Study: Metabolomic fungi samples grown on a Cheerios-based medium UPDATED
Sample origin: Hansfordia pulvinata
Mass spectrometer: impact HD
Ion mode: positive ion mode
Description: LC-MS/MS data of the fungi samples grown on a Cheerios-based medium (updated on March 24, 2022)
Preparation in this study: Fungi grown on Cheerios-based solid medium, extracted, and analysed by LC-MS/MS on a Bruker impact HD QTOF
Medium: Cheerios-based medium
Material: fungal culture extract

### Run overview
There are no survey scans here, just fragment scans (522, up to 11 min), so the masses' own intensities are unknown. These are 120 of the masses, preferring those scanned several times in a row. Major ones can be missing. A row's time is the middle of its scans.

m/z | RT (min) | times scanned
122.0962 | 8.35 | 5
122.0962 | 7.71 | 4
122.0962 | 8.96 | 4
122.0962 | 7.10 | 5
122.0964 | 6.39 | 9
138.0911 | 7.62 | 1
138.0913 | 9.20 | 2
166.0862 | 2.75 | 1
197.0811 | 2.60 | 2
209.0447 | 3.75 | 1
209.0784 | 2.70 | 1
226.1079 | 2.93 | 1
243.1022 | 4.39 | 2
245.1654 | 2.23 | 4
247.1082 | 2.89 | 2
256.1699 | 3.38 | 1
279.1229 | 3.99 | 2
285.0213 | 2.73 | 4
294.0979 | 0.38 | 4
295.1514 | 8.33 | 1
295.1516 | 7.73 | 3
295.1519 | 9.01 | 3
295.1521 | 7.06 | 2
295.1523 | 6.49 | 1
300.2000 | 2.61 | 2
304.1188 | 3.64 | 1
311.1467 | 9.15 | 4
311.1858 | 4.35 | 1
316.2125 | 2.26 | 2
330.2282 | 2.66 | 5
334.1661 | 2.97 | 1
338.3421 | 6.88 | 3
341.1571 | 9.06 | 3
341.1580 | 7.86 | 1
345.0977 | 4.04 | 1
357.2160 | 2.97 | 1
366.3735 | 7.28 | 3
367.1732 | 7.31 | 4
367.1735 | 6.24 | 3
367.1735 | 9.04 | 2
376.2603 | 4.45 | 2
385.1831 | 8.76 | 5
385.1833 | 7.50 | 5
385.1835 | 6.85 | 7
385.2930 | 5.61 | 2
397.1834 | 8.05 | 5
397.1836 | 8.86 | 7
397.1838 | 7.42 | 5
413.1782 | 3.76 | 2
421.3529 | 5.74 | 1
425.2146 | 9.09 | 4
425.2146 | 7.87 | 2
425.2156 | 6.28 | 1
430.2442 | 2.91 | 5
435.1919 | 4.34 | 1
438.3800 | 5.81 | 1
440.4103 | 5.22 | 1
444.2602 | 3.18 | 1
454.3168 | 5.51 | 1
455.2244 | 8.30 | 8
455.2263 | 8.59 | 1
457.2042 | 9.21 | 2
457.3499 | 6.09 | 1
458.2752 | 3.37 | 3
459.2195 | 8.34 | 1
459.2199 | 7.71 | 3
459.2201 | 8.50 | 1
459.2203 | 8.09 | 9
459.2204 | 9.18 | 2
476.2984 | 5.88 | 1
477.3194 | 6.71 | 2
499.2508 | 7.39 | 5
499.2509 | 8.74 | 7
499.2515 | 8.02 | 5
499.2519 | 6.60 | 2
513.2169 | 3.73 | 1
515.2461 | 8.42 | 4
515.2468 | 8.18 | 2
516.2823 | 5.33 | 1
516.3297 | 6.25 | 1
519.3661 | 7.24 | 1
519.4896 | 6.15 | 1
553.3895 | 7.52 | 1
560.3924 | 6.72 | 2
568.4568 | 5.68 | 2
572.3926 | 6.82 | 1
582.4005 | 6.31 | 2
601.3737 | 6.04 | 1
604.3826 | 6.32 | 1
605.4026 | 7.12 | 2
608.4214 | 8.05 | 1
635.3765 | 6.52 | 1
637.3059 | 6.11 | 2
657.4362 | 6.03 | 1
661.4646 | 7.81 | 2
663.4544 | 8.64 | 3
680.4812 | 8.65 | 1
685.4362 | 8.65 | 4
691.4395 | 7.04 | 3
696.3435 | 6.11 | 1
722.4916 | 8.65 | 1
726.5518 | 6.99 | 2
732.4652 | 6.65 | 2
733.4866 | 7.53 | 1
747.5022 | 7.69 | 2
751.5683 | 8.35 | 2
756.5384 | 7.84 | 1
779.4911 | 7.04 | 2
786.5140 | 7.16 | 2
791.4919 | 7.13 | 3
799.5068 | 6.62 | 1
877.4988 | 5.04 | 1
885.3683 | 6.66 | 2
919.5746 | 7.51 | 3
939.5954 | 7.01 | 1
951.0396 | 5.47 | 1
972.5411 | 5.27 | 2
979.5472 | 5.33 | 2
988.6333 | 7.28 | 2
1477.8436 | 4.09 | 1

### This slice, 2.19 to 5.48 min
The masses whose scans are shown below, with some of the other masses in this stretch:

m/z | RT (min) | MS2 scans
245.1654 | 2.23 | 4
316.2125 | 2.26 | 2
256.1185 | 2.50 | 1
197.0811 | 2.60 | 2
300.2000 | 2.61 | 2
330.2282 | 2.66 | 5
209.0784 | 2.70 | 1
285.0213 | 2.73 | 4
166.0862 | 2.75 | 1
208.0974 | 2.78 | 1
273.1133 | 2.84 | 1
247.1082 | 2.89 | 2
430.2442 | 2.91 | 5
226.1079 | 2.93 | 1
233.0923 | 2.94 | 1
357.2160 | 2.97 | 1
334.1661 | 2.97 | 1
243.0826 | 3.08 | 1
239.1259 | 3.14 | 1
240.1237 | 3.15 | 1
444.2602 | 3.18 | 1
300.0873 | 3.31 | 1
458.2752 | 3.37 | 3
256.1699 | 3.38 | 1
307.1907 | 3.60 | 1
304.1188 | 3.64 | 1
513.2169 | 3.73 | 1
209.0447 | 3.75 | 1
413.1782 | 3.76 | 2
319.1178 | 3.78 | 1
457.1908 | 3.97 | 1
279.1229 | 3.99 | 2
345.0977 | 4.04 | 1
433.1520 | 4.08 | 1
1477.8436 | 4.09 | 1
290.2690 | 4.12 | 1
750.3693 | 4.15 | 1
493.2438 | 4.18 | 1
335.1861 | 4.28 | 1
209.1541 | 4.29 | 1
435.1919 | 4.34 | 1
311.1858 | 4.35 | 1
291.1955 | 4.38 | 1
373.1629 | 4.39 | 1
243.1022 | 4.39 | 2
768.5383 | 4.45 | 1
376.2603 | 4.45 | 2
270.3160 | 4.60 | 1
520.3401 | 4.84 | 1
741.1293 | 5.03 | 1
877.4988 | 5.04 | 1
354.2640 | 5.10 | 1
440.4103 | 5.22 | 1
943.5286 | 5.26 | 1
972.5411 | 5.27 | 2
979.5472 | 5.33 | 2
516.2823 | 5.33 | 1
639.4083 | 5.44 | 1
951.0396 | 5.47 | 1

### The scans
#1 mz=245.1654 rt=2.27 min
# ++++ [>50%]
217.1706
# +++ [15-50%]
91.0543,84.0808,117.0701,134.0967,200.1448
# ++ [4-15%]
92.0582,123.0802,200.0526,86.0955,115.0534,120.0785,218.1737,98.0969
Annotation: Likely formula C15H20N2O ([M+H]+, ion C15H21N2O+). Likely class: Carboxylic acids and derivatives.
Candidates for C15H20N2O [M+H]+, with the chance of each: 36% Verruculotoxin, OC1=NC(Cc2ccccc2)CN2CCCCC12; 64% not listed
Peak formulas, by exact mass: 84.0808: C5H10N+ loss of C10H11NO; 86.0955: C5H12N+ loss of C10H9NO; 91.0543: C7H7+ loss of C8H14N2O; 98.0969: C6H12N+ loss of C9H9NO; 115.0534: C9H7+ loss of C6H14N2O; 117.0701: C9H9+ loss of C6H12N2O; 134.0967: C9H12N+ loss of C6H9NO; 200.1448: C14H18N+ loss of CH3NO; 217.1706: C14H21N2+ loss of CO

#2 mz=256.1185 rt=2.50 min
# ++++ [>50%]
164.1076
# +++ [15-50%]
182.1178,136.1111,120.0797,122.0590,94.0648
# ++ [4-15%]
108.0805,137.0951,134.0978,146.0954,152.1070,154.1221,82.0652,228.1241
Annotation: Likely formula C12H17NO5 ([M+H]+, ion C12H18NO5+).
Peak formulas, by exact mass: 82.0652: C5H8N+ loss of C7H10O5; 94.0648: C6H8N+ loss of C6H10O5; 108.0805: C7H10N+ loss of C5H8O5; 120.0797: C8H10N+ loss of C4H8O5; 122.0590: C7H8NO+ loss of C5H10O4; 134.0978: C9H12N+ loss of C3H6O5; 136.1111: C9H14N+ loss of C3H4O5; 137.0951: C9H13O+ loss of C3H5NO4; 146.0954: C10H12N+ loss of C2H6O5; 152.1070: C9H14NO+ loss of C3H4O4; 154.1221: C9H16NO+ loss of C3H2O4; 164.1076: C10H14NO+ loss of C2H4O4; 182.1178: C10H16NO2+ loss of C2H2O3; 228.1241: C11H18NO4+ loss of CO

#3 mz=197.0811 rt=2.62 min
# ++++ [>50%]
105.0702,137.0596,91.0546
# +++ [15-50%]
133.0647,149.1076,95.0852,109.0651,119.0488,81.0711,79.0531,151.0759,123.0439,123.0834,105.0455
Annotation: Likely formula C10H12O4 ([M+H]+, ion C10H13O4+).
Candidates for C10H12O4 [M+H]+, with the chance of each: 7% 4-(2-methyl-6-oxopyran-3-yl)butanoic acid, Cc1oc(=O)ccc1CCCC(=O)O; 4% 5-methyl-5-[(E)-(2-oxooxolan-3-ylidene)methyl]oxolan-2-one, CC1(C=C2CCOC2=O)CCC(=O)O1; 89% not listed
Peak formulas, by exact mass: 81.0711: C6H9+ loss of C4H4O4; 91.0546: C7H7+ loss of C3H6O4; 95.0852: C7H11+ loss of C3H2O4; 105.0702: C8H9+ loss of C2H4O4; 109.0651: C7H9O+ loss of C3H4O3; 119.0488: C8H7O+ loss of C2H6O3; 133.0647: C9H9O+ loss of CH2O2 + H2O; 151.0759: C9H11O2+ loss of CH2O2

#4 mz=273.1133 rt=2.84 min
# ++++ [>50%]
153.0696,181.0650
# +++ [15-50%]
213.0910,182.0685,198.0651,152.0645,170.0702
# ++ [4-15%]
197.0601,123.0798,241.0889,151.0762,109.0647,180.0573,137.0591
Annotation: Likely formula C16H16O4 ([M+H]+, ion C16H17O4+).
Candidates for C16H16O4 [M+H]+, with the chance of each: 10% COc1ccc(C=Cc2ccc(OC)c(O)c2)cc1O; 8% 3,3'-dimethoxystilbene-4,4'-diol, COc1cc(C=Cc2ccc(O)c(OC)c2)ccc1O; 3% COc1ccc(C=Cc2ccc(O)c(OC)c2)cc1O (in silico); 79% not listed
Peak formulas, by exact mass: 109.0647: C7H9O+ loss of C9H8O3; 151.0762: C9H11O2+ loss of C7H6O2; 153.0696: C12H9+ loss of C4H8O4; 180.0573: C13H8O+•; 197.0601: C13H9O2+ loss of C3H8O2; 213.0910: C14H13O2+ loss of C2H4O2

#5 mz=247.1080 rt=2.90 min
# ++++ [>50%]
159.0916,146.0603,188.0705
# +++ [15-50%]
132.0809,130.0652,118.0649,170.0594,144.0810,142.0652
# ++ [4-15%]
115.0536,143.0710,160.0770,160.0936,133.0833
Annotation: N-Acetyltryptophan, C13H14N2O3, [M+H]+, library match (level 2). SMILES CC(=O)NC(Cc1c[nH]c2ccccc12)C(=O)O A positional isomer or stereoisomer could give the same spectrum.
Peak formulas, by exact mass: 115.0536: C9H7+ loss of C4H8N2O3; 118.0649: C8H8N+ (*c1c[nH]c2ccccc12); 130.0652: C9H8N+ indolylmethyl (quinolinium); 132.0809: C9H10N+ (*Cc1c[nH]c2ccccc12); 142.0652: C10H8N+ loss of C3H7NO3; 144.0810: C10H10N+ loss of C3H5NO3; 146.0603: C9H8NO+ loss of C4H7NO2; 159.0916: C10H11N2+ tryptophan immonium; 160.0770: C10H10NO+ loss of C3H5NO2; 170.0594: C11H8NO+ loss of C2H7NO2; 188.0705: C11H10NO2+ (*C(Cc1c[nH]c2ccccc12)C(=O)O)

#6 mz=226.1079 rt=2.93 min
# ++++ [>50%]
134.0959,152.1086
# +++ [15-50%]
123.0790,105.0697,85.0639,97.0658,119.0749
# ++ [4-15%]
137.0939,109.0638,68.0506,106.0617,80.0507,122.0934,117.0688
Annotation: Likely formula C11H15NO4 ([M+H]+, ion C11H16NO4+).
Peak formulas, by exact mass: 68.0506: C4H6N+ loss of C7H10O4; 80.0507: C5H6N+ loss of C6H10O4; 85.0639: C5H9O+ loss of C6H7NO3; 97.0658: C6H9O+ loss of C5H7NO3; 105.0697: C8H9+ loss of C3H7NO4; 109.0638: C7H9O+ loss of C4H7NO3; 117.0688: C9H9+ loss of C2H7NO4; 134.0959: C9H12N+ loss of C2H4O4

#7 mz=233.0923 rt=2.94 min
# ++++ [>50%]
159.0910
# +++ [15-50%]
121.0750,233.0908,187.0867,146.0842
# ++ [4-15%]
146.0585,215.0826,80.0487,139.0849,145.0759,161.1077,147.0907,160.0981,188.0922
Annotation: Likely formula C12H12N2O3 ([M+H]+, ion C12H13N2O3+).
Peak formulas, by exact mass: 80.0487: C5H6N+ loss of C7H7NO3; 121.0750: C7H9N2+ loss of C5H4O3; 145.0759: C9H9N2+ loss of C3H4O3; 146.0842: C9H10N2+•; 147.0907: C9H11N2+ loss of C3H2O3; 159.0910: C10H11N2+ loss of C2H2O3; 161.1077: C10H13N2+ loss of C2O3; 187.0867: C11H11N2O+ loss of CH2O2; 215.0826: C12H11N2O2+ loss of H2O; 233.0908: C12H13N2O3+ (precursor)

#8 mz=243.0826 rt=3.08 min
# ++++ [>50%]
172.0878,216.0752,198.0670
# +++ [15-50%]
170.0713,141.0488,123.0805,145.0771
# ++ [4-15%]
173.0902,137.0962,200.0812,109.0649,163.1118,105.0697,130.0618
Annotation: By mass alone: 105.0697 C8H9+.

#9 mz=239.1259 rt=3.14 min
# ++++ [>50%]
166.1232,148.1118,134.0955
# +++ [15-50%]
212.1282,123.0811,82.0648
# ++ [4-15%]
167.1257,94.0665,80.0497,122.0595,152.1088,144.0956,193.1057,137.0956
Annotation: Best ion formula, uncertain: C13H19O4+. This spectrum alone may not be enough to confirm it. Some main peaks are unassigned, so the spectrum may be mixed.

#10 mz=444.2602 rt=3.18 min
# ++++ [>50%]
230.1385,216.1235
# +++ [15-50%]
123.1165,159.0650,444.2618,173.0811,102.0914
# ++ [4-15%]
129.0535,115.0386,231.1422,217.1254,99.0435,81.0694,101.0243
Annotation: Best ion formula, uncertain: C22H38NO8+.
Candidates for C22H37NO8 [M+H]+, with the chance of each: 12% CCOC(=O)CCC(=O)OCCN1C(C)(C)CC(OC(=O)CCC(=O)OC)CC1(C)C (in silico); 88% not listed
Peak formulas, by exact mass: 81.0694: C6H9+; 99.0435: C5H7O2+; 101.0243: C4H5O3+; 102.0914: C5H12NO+; 115.0386: C5H7O3+; 123.1165: C9H15+; 159.0650: C7H11O4+; 173.0811: C8H13O4+; 216.1235: C10H18NO4+; 230.1385: C11H20NO4+; 444.2618: C22H38NO8+ (precursor)

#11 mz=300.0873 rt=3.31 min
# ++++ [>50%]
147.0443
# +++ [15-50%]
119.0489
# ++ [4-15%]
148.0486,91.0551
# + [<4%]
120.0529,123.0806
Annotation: Composition C16H14NO5+; not identified further.
Peak formulas, by exact mass: 91.0551: C7H7+; 119.0489: C8H7O+ loss of C8H7NO4; 147.0443: C9H7O2+ loss of C7H7NO3

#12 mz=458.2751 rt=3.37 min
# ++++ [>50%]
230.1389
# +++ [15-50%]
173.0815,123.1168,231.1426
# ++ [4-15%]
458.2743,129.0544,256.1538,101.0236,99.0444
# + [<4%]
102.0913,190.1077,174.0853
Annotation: Likely formula C23H39NO8 ([M+H]+, ion C23H40NO8+). Likely class: Carboxylic acids and derivatives.
Candidates for C23H39NO8 [M+H]+, with the chance of each: 22% CCOC(=O)CCC(=O)OCCN1C(C)(C)CC(OC(=O)CCC(=O)OCC)CC1(C)C (in silico); 78% not listed
Peak formulas, by exact mass: 99.0444: C5H7O2+; 101.0236: C4H5O3+; 123.1168: C9H15+; 129.0544: C6H9O3+; 173.0815: C8H13O4+; 230.1389: C11H20NO4+; 256.1538: C13H22NO4+; 458.2743: C23H40NO8+ (precursor)

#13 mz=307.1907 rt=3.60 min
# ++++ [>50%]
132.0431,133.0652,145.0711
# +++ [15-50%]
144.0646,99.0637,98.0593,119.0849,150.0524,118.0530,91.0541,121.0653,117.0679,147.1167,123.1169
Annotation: Best ion formula, uncertain: C18H27O4+. Some main peaks are unassigned, so the spectrum may be mixed.

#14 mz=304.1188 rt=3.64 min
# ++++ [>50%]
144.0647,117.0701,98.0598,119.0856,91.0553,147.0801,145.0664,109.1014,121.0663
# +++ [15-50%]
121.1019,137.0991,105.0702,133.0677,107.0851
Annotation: Best ion formula, uncertain: C16H18NO5+.
Peak formulas, by exact mass: 91.0553: C7H7+; 98.0598: C5H8NO+; 105.0702: C8H9+ loss of C8H9NO5; 107.0851: C8H11+ loss of C8H7NO5; 109.1014: C8H13+ loss of C8H5NO5; 117.0701: C9H9+ loss of C7H9NO5; 119.0856: C9H11+ loss of C7H7NO5; 121.1019: C9H13+ loss of C7H5NO5; 144.0647: C6H10NO3+ loss of C10H8O2; 147.0801: C10H11O+ loss of C6H7NO4

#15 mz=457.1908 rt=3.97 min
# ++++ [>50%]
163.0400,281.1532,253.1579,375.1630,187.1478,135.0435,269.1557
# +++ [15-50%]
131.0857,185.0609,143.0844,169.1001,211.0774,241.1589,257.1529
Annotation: By mass alone: 131.0857 C10H11+. Candidate ion formulas, none certain: C23H29N4O4S+, score 0.13.

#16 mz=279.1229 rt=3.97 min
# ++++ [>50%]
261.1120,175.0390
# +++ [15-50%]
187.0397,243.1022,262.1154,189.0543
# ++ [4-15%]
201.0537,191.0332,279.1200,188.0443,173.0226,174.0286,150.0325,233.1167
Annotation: Likely formula C15H18O5 ([M+H]+, ion C15H19O5+).
Peak formulas, by exact mass: 175.0390: C10H7O3+ loss of C5H12O2; 189.0543: C11H9O3+ loss of C4H10O2; 191.0332: C10H7O4+ loss of C5H12O; 201.0537: C12H9O3+; 233.1167: C14H17O3+ loss of CH2O2; 243.1022: C15H15O3+ loss of 2 H2O; 261.1120: C15H17O4+ loss of H2O; 279.1200: C15H19O5+ (precursor)

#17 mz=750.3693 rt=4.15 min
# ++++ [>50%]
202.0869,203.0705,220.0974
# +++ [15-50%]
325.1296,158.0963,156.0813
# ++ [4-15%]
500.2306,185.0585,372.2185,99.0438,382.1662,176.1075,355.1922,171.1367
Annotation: By mass alone: 158.0963 C11H12N+, 156.0813 C11H10N+. Candidate ion formulas, none certain: C38H56NO14+, score 0.30.

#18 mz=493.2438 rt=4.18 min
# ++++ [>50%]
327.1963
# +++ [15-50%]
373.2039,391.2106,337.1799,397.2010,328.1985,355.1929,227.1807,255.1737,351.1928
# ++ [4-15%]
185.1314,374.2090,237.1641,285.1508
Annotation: Likely formula C26H36O9 ([M+H]+, ion C26H37O9+).
Peak formulas, by exact mass: 185.1314: C14H17+; 227.1807: C17H23+; 237.1641: C18H21+; 255.1737: C18H23O+; 285.1508: C18H21O3+; 327.1963: C21H27O3+ loss of C5H10O6; 355.1929: C22H27O4+ loss of C4H10O5; 373.2039: C22H29O5+ loss of C4H8O4; 391.2106: C22H31O6+ loss of C4H6O3; 397.2010: C24H29O5+

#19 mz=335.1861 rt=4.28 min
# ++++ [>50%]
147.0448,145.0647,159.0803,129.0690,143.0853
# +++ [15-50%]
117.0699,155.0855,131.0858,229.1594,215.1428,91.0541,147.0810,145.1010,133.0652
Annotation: Likely formula C19H26O5 ([M+H]+, ion C19H27O5+).
Peak formulas, by exact mass: 91.0541: C7H7+; 117.0699: C9H9+; 129.0690: C10H9+; 131.0858: C10H11+; 133.0652: C9H9O+; 143.0853: C11H11+ loss of C8H16O5; 145.0647: C10H9O+ loss of C9H18O4; 145.1010: C11H13+ loss of C8H14O5; 147.0448: C9H7O2+ loss of C10H20O3; 147.0810: C10H11O+ loss of C9H16O4; 155.0855: C12H11+ loss of C7H16O5; 159.0803: C11H11O+ loss of C8H16O4; 215.1428: C15H19O+ loss of C4H8O4; 229.1594: C16H21O+ loss of C3H6O4

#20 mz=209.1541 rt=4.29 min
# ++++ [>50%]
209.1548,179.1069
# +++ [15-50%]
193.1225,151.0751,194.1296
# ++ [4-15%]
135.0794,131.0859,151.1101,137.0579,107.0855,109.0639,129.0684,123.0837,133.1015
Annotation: Likely formula C13H20O2 ([M+H]+, ion C13H21O2+). Likely class: Pyrans.
Peak formulas, by exact mass: 107.0855: C8H11+ loss of C5H10O2; 109.0639: C7H9O+ loss of C6H12O; 131.0859: C10H11+; 133.1015: C10H13+ loss of C3H8O2; 135.0794: C9H11O+ loss of C4H10O; 151.0751: C9H11O2+ loss of C4H10; 179.1069: C11H15O2+ loss of C2H6; 193.1225: C12H17O2+ loss of CH4; 194.1296: C12H18O2+•; 209.1548: C13H21O2+ (precursor)

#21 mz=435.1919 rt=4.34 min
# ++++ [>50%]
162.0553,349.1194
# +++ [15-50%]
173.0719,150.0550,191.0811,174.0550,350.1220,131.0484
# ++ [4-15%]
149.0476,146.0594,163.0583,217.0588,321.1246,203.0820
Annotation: Composition C25H27N2O5+; not identified further.
Peak formulas, by exact mass: 131.0484: C9H7O+; 146.0594: C9H8NO+; 149.0476: C8H7NO2+•; 150.0550: C8H8NO2+; 162.0553: C9H8NO2+; 173.0719: C10H9N2O+; 174.0550: C10H8NO2+; 191.0811: C10H11N2O2+; 203.0820: C11H11N2O2+; 321.1246: C19H17N2O3+ loss of C6H10O2; 349.1194: C20H17N2O4+ loss of C5H10O

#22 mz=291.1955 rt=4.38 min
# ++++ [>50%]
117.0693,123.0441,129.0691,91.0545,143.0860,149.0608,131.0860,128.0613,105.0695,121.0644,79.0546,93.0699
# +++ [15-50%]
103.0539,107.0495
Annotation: Composition C18H27O3+; not identified further.
Candidates, with the chance of each: 6% CC12CCC3C4CCC(=O)C(=O)C4CCC3C1CCC2O as [M+H]+; 4% CCCCCC1C=CC(=O)C1C=CC(O)CCCCC(=O)O as [M+H-H2O]+; 90% not listed
Peak formulas, by exact mass: 79.0546: C6H7+; 91.0545: C7H7+; 93.0699: C7H9+ loss of C11H18O3; 103.0539: C8H7+ loss of C10H20O3; 105.0695: C8H9+ loss of C10H18O3; 107.0495: C7H7O+ loss of C11H20O2; 117.0693: C9H9+ loss of C9H18O3; 121.0644: C8H9O+ loss of C10H18O2; 128.0613: C10H8+•; 129.0691: C10H9+ loss of C8H18O3; 131.0860: C10H11+ loss of C8H16O3; 143.0860: C11H11+ loss of C7H16O3; 149.0608: C9H9O2+ loss of C9H18O

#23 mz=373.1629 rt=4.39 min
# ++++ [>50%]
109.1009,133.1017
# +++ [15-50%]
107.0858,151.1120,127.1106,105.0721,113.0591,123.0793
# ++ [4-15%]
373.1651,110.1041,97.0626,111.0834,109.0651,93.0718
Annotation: By mass alone: 133.1017 C10H13+, 109.1009 C8H13+, 107.0858 C8H11+.

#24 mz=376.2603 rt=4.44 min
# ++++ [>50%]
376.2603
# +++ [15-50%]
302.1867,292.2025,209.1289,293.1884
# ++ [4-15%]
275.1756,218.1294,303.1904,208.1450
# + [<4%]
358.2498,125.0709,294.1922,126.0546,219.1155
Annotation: [M+H]+ of C21H33N3O3, probably CC(C)(C)C(=O)Nc1cc(NC(=O)C(C)(C)C)cc(NC(=O)C(C)(C)C)c1.
Candidates for C21H33N3O3 [M+H]+, with the chance of each: 71% CC(C)(C)C(=O)Nc1cc(NC(=O)C(C)(C)C)cc(NC(=O)C(C)(C)C)c1; 29% not listed
Peak formulas, by exact mass: 125.0709: C6H9N2O+; 126.0546: C6H8NO2+; 208.1450: C11H18N3O+ loss of C10H16O2; 209.1289: C11H17N2O2+ loss of C10H17NO; 218.1294: C12H16N3O+ loss of C9H18O2; 275.1756: C16H23N2O2+ (*c1cc(NC(=O)C(C)(C)C)cc(NC(=O)C(C)(C)C)c1); 292.2025: C16H26N3O2+ (*Nc1cc(NC(=O)C(C)(C)C)cc(NC(=O)C(C)(C)C)c1); 302.1867: C17H24N3O2+ loss of C4H10O; 358.2498: C21H32N3O2+ loss of H2O; 376.2603: C21H34N3O3+ (precursor)

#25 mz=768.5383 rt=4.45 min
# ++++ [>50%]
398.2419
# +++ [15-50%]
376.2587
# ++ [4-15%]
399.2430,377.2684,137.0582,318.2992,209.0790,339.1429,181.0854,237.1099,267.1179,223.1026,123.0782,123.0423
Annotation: Elutes with scan 24, and together they fit one molecule, C21H33N3O3, as [M+H]+ there and [2M+NH4]+ here. [2M+NH4]+ of C21H33N3O3; best candidate, uncertain: CC(C)(C)C(=O)Nc1cc(NC(=O)C(C)(C)C)cc(NC(=O)C(C)(C)C)c1. This ion alone may not settle the call.
Peak formulas, by exact mass: 267.1179: C21H15+

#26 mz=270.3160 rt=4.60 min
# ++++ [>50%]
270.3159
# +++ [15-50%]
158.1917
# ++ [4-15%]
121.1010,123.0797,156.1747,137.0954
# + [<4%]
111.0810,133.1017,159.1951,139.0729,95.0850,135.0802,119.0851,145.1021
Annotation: Composition C18H40N+; not identified further. Likely class: Organonitrogen compounds.
Peak formulas, by exact mass: 156.1747: C10H22N+ loss of C8H18; 158.1917: C10H24N+ loss of C8H16; 270.3159: C18H40N+ (precursor)

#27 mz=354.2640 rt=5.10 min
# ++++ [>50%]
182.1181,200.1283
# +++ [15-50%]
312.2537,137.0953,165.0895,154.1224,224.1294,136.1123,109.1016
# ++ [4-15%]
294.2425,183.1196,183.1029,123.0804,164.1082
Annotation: Composition C20H36NO4+; not identified further.
Peak formulas, by exact mass: 109.1016: C8H13+; 136.1123: C9H14N+; 137.0953: C9H13O+; 154.1224: C9H16NO+; 164.1082: C10H14NO+ loss of C10H22O3; 182.1181: C10H16NO2+ loss of C10H20O2; 183.1029: C10H15O3+ loss of C10H21NO; 200.1283: C10H18NO3+ loss of C10H18O; 224.1294: C12H18NO3+ loss of C8H18O; 294.2425: C18H32NO2+ loss of C2H4O2; 312.2537: C18H34NO3+ loss of C2H2O

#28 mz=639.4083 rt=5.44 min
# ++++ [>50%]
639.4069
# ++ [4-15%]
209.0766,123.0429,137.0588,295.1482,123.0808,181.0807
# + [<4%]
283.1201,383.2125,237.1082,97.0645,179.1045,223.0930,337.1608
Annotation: Unknown.

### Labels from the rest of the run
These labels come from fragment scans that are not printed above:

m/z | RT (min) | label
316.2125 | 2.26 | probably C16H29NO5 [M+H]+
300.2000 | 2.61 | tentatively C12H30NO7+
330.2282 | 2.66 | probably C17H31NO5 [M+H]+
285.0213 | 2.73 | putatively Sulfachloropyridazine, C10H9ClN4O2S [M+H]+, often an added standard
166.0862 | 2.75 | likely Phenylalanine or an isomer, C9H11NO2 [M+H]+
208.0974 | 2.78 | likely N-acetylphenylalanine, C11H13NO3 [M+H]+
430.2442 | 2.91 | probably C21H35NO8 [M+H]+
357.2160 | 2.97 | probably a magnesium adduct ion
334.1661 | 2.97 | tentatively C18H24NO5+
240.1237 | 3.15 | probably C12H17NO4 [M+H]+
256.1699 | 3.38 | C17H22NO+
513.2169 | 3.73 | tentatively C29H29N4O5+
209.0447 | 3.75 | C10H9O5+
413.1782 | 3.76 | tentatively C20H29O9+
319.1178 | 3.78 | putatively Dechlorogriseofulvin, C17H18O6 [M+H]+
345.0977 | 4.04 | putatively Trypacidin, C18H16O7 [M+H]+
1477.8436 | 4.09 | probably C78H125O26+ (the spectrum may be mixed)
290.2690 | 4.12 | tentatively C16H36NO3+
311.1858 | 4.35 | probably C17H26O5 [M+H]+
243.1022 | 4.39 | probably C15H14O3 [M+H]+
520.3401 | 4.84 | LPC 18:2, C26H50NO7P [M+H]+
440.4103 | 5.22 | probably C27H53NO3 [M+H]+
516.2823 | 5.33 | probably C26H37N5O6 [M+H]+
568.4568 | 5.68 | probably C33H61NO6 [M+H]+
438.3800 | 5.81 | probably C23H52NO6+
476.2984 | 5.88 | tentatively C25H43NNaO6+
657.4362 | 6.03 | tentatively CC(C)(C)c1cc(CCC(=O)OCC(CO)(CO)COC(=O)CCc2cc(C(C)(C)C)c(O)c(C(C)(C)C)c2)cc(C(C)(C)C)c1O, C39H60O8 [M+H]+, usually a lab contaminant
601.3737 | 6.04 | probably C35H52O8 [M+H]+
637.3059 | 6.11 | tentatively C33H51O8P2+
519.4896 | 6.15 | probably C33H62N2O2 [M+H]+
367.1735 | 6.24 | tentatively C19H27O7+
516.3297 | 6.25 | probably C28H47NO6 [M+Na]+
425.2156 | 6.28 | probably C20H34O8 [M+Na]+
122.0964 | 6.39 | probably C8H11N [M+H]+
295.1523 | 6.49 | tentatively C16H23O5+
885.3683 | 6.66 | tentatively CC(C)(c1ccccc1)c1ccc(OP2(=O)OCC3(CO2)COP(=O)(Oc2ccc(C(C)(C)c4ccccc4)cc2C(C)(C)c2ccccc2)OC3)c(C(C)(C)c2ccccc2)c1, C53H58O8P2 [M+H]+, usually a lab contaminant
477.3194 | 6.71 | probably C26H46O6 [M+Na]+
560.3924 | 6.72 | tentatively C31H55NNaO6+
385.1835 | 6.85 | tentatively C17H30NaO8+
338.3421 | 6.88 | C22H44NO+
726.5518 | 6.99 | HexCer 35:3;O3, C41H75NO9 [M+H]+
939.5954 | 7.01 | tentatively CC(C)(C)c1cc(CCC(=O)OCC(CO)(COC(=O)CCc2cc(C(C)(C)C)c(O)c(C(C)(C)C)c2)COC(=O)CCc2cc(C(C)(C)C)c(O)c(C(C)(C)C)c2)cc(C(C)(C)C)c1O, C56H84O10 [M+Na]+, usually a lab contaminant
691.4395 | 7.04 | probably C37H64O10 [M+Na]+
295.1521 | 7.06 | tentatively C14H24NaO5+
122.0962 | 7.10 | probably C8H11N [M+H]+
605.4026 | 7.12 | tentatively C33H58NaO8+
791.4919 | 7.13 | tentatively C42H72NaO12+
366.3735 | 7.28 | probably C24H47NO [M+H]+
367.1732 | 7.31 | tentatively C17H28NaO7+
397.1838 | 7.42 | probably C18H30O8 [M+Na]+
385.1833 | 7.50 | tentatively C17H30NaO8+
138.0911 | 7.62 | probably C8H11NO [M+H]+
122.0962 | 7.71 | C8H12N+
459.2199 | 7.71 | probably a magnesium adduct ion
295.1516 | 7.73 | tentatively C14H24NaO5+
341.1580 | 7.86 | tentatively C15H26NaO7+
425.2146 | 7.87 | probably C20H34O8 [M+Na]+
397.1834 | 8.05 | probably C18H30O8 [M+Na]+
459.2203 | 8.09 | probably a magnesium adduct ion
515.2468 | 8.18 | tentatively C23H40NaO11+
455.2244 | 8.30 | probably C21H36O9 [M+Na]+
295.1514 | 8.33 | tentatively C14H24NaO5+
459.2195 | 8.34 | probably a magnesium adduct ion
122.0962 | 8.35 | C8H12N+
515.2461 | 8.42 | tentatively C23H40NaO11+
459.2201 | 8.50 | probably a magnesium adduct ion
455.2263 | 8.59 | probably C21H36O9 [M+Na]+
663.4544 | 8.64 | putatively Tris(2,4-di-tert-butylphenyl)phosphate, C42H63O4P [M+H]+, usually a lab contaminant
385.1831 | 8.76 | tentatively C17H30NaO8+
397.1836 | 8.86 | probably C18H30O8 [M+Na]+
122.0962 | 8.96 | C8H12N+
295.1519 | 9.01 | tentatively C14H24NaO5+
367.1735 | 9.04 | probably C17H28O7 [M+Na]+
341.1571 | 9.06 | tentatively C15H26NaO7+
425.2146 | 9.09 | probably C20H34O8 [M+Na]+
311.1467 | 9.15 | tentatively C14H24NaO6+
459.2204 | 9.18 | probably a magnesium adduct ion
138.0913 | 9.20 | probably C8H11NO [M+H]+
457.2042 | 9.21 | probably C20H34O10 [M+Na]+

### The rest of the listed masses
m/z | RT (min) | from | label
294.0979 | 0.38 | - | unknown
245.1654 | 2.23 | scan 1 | probably C15H20N2O [M+H]+
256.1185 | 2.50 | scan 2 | probably C12H17NO5 [M+H]+
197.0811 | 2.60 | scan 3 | probably C10H12O4 [M+H]+
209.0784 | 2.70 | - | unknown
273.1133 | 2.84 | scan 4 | probably C16H16O4 [M+H]+
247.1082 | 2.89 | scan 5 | putatively N-Acetyltryptophan, C13H14N2O3 [M+H]+
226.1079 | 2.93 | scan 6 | probably C11H15NO4 [M+H]+
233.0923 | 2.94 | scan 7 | probably C12H12N2O3 [M+H]+
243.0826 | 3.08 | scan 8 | unknown
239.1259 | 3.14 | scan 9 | tentatively C13H19O4+ (the spectrum may be mixed)
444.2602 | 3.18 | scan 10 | tentatively C22H38NO8+
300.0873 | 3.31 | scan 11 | C16H14NO5+
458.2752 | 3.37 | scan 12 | probably C23H39NO8 [M+H]+
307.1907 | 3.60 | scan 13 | tentatively C18H27O4+ (the spectrum may be mixed)
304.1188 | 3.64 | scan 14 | tentatively C16H18NO5+
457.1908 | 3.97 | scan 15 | unknown
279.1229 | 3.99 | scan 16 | probably C15H18O5 [M+H]+
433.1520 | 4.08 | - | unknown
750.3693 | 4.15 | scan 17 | unknown
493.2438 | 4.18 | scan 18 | probably C26H36O9 [M+H]+
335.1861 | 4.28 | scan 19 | probably C19H26O5 [M+H]+
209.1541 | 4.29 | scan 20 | probably C13H20O2 [M+H]+
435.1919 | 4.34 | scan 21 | C25H27N2O5+
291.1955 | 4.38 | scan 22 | C18H27O3+
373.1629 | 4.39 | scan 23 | unknown
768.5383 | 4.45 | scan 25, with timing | probably [2M+NH4]+ of the molecule that gives 376.2603 (C21H33N3O3), usually a lab contaminant
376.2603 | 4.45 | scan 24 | likely CC(C)(C)C(=O)Nc1cc(NC(=O)C(C)(C)C)cc(NC(=O)C(C)(C)C)c1, C21H33N3O3 [M+H]+, usually a lab contaminant
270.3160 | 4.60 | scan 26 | C18H40N+
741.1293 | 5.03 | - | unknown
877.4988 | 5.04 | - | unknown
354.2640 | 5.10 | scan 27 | C20H36NO4+
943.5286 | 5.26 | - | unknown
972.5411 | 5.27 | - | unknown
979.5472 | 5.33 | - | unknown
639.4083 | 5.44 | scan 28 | unknown
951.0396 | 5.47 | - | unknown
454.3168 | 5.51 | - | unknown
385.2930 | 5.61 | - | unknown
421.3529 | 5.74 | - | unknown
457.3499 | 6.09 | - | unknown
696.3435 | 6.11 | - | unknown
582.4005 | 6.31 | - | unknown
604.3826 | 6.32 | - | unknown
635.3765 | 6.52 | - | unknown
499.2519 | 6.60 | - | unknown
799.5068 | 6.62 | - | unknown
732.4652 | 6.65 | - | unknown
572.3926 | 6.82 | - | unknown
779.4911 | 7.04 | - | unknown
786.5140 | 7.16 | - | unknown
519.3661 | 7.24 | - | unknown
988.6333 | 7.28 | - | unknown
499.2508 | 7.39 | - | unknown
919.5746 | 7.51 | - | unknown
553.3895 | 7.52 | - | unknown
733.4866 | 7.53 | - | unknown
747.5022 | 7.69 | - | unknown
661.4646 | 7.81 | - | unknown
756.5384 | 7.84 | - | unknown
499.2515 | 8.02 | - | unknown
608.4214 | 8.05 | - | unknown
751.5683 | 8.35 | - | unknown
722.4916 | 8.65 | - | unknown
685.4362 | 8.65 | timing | probably [M+Na]+ of the molecule that gives 663.4544 (putatively Tris(2,4-di-tert-butylphenyl)phosphate), usually a lab contaminant
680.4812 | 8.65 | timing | probably [M+NH4]+ of the molecule that gives 663.4544 (putatively Tris(2,4-di-tert-butylphenyl)phosphate), usually a lab contaminant
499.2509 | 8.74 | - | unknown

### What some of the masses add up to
- At 4.45 min, 2 masses probably come from one molecule, likely CC(C)(C)C(=O)Nc1cc(NC(=O)C(C)(C)C)cc(NC(=O)C(C)(C)C)c1 (C21H33N3O3), usually a lab contaminant: 376.2603 [M+H]+ and 768.5383 [2M+NH4]+.
- At 8.64 min, 3 masses probably come from one molecule, putatively Tris(2,4-di-tert-butylphenyl)phosphate (C42H63O4P), usually a lab contaminant: 663.4544 [M+H]+, 685.4362 [M+Na]+ and 680.4812 [M+NH4]+.